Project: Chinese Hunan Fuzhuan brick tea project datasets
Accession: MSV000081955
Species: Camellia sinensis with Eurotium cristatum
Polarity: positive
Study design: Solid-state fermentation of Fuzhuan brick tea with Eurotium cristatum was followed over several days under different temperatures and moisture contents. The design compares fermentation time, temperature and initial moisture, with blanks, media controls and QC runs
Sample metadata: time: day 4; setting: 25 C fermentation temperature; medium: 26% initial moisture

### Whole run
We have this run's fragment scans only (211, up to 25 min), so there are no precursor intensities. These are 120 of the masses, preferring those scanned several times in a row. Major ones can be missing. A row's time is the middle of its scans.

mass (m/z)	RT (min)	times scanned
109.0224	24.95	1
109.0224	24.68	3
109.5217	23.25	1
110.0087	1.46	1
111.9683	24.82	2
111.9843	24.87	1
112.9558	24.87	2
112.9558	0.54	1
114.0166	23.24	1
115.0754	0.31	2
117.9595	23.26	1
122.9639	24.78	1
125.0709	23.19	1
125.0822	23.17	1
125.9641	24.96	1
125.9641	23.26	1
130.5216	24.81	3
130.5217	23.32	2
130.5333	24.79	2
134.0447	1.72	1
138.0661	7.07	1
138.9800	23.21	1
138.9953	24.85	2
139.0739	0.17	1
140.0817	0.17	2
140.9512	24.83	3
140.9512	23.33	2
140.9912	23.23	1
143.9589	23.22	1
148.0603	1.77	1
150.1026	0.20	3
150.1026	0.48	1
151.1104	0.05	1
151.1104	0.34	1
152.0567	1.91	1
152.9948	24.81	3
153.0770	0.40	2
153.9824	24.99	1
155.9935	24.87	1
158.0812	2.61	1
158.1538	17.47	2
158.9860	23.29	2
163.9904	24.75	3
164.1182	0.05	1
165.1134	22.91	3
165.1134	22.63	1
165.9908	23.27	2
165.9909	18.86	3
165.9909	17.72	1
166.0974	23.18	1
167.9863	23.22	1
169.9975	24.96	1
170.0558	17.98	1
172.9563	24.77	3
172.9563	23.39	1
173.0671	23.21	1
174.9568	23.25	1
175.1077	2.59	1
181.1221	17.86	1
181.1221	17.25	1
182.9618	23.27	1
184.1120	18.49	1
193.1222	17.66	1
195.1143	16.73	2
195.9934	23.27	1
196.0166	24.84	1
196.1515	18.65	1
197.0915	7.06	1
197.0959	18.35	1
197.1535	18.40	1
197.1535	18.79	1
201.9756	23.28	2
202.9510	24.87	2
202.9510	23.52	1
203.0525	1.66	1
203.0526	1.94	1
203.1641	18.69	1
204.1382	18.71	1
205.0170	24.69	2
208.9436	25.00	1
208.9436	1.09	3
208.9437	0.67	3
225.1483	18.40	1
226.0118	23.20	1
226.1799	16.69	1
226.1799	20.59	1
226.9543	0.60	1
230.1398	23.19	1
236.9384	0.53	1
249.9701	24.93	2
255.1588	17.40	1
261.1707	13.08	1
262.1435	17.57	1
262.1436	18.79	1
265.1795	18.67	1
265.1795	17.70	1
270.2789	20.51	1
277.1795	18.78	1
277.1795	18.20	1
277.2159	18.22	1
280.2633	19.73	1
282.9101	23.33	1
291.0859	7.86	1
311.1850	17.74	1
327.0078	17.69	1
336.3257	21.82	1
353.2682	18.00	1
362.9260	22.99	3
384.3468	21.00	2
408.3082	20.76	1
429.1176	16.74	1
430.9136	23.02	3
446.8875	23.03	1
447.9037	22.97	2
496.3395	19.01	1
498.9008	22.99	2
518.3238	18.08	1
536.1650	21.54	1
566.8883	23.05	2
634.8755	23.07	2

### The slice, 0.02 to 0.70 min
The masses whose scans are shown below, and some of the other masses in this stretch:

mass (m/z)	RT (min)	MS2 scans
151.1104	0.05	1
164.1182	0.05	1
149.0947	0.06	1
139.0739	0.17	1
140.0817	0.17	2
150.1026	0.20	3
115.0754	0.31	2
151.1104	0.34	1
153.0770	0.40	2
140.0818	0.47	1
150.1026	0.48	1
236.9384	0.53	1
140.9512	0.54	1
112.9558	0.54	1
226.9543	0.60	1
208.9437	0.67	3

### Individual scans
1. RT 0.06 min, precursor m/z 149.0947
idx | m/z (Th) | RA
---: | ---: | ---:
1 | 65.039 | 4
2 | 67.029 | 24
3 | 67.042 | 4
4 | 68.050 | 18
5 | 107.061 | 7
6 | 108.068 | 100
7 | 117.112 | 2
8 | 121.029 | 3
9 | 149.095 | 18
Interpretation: By mass alone: 107.061 C6H7N2+. No formula scored well. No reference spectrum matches.

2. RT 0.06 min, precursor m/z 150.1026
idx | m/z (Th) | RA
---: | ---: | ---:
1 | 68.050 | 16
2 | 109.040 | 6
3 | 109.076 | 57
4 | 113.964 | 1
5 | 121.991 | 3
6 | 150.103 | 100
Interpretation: The ion is C8H12N3+.
Peak assignments:
150.103 precursor
109.076 C6H9N2+ loss of C2H3N
68.050 C4H6N+ loss of C4H6N2

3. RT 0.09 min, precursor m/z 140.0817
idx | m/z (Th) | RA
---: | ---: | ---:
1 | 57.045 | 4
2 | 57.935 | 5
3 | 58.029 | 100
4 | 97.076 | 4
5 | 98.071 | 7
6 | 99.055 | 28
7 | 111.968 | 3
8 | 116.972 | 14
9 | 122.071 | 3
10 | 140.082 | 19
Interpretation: The ion is C6H10N3O+.
Peak assignments:
140.082 precursor
99.055 C4H7N2O+ loss of C2H3N
98.071 C4H8N3+ loss of C2H2O
58.029 C2H4NO+ loss of C4H6N2
57.045 C2H5N2+ loss of C4H5NO

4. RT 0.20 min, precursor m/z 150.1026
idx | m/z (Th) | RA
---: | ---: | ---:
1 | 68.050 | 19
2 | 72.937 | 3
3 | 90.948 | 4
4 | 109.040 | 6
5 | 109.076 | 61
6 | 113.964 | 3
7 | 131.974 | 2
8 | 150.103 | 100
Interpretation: The ion is C8H12N3+.
Peak assignments:
150.103 precursor
109.076 C6H9N2+ loss of C2H3N
68.050 C4H6N+ loss of C4H6N2

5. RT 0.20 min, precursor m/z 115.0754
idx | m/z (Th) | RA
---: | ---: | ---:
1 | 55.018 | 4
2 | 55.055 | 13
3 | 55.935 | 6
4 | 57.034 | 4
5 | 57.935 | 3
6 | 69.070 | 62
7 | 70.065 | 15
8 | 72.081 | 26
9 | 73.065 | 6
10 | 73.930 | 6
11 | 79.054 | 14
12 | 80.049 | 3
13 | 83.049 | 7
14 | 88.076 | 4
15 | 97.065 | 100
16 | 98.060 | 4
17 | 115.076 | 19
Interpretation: C6H11O2+ fits the precursor's mass; [M+H]+ of C6H10O2. Structure not assigned.
Peak assignments:
115.076 precursor
97.065 C6H9O+ loss of H2O
83.049 C5H7O+ loss of CH4O
79.054 C6H7+ loss of 2 H2O
73.065 C4H9O+ loss of C2H2O
69.070 C5H9+ loss of CH2O2
57.034 C3H5O+ loss of C3H6O
55.055 C4H7+ loss of C2H4O2

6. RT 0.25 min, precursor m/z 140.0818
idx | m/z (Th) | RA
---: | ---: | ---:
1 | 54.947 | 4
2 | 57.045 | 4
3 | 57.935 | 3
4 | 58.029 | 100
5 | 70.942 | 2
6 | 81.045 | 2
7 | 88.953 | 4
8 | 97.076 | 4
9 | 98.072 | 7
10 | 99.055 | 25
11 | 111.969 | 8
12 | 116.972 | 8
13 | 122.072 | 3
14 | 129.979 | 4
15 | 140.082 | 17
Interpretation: Ion C6H10N3O+, likely [M+H]+ of C6H9N3O; structure open.
Chance of each structure for C6H9N3O [M+H]+:
2-methoxy-4,6-dimethyl-1,3,5-triazine, COc1nc(C)nc(C)n1: 0.13
something else: 0.87
Peak assignments:
140.082 precursor
99.055 C4H7N2O+ loss of C2H3N
98.072 C4H8N3+ loss of C2H2O
58.029 C2H4NO+ loss of C4H6N2

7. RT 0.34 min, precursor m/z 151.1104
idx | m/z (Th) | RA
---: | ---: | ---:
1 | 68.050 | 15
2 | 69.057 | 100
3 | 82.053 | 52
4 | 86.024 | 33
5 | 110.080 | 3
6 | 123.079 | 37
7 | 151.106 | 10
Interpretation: Neutral losses: C2H4 to 123.079. No formula scored well. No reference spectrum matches.

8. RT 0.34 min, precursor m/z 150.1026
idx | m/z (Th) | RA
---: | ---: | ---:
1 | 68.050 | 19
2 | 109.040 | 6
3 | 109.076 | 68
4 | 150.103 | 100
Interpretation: The ion is C8H12N3+.
Peak assignments:
150.103 precursor
109.076 C6H9N2+ loss of C2H3N
68.050 C4H6N+ loss of C4H6N2

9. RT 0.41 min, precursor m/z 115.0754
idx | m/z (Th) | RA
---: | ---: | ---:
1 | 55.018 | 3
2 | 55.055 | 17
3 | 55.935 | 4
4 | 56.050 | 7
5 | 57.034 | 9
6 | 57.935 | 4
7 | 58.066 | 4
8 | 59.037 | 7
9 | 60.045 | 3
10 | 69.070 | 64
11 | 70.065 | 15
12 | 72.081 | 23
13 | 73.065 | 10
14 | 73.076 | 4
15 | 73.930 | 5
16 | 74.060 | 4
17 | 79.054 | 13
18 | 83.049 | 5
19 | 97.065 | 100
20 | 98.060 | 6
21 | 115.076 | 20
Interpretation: Neutral losses: H2O to 97.065, 2 H2O to 79.054, CH2O2 to 69.070, C2H4O2 to 55.055. By mass alone: 97.065 C6H9O+, 83.049 C5H7O+, 73.065 C4H9O+, 70.065 C4H8N+, 69.070 C5H9+, 57.034 C3H5O+, 56.050 C3H6N+, 55.055 C4H7+. No formula scored well. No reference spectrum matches.

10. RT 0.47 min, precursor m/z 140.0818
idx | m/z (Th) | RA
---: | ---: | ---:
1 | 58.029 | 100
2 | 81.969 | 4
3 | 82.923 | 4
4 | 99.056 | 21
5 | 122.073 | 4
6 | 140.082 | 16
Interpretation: Ion C6H10N3O+, likely [M+H]+ of C6H9N3O; structure open.
Chance of each structure for C6H9N3O [M+H]+:
4-Amino-5-hydroxymethyl-2-methylpyrimidine, Cc1ncc(CO)c(=N)[nH]1: 0.09
2-methoxy-4,6-dimethyl-1,3,5-triazine, COc1nc(C)nc(C)n1: 0.05
Cc1nc(C)nc(CO)n1 (in silico): 0.03
something else: 0.83
Peak assignments:
140.082 precursor
99.056 C4H7N2O+ loss of C2H3N
58.029 C2H4NO+ loss of C4H6N2

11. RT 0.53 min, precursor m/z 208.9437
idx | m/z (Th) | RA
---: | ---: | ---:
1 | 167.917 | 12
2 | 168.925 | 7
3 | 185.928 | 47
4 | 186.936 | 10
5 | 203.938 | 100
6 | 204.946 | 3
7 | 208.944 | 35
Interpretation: Reads as inorganic or metal-containing ion.

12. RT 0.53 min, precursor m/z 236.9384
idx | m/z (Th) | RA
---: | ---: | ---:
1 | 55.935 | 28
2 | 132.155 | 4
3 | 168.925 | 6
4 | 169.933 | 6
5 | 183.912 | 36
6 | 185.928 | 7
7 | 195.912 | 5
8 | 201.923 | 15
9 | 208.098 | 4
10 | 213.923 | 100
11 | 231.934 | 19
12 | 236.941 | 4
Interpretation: Reads as inorganic or metal-containing ion.

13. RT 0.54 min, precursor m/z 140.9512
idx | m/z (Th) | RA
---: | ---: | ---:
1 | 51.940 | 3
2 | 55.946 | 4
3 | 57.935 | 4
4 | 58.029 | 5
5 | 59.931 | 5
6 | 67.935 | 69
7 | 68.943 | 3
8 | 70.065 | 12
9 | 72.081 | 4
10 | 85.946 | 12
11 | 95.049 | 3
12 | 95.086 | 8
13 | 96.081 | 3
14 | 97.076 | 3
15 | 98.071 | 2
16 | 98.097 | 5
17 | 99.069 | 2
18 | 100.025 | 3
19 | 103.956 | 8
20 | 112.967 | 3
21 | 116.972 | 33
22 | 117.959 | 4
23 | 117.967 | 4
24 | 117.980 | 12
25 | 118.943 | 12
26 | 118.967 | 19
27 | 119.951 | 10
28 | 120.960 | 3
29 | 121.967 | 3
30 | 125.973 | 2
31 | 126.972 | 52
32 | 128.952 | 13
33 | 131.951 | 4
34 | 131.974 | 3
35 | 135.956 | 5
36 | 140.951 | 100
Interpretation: Reads as inorganic or metal-containing ion.

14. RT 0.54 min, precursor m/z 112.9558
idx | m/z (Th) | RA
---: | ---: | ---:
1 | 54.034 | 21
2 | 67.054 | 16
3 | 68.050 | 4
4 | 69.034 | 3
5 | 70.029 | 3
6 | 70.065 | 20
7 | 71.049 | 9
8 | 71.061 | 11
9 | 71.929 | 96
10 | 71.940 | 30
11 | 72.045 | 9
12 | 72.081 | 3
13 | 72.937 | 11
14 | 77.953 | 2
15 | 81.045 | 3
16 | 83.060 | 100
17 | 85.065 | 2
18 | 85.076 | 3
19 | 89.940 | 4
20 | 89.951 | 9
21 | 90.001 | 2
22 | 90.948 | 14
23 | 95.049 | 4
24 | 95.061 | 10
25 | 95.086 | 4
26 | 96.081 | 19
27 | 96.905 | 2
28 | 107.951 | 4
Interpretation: Reads as inorganic or metal-containing ion. This scan alone may not settle the call.

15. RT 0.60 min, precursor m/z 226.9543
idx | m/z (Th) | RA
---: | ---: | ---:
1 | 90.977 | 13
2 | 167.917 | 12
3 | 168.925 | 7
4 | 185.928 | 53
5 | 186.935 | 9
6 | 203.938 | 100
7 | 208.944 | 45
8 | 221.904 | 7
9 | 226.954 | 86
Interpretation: Reads as salt cluster ion.

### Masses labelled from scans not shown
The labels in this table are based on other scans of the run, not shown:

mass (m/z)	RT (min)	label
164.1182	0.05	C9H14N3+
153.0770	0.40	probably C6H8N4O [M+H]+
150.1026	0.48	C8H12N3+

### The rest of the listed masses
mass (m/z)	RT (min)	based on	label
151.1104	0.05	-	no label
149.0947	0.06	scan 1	no label
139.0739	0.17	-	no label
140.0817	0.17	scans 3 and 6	probably C6H9N3O [M+H]+
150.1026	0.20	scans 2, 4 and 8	C8H12N3+
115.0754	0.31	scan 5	probably C6H10O2 [M+H]+
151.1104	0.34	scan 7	no label
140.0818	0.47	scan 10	probably C6H9N3O [M+H]+
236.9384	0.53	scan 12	probably an inorganic or metal-containing ion
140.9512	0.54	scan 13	probably an inorganic or metal-containing ion
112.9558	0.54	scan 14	probably an inorganic or metal-containing ion
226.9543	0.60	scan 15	probably a salt cluster ion
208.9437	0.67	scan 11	probably an inorganic or metal-containing ion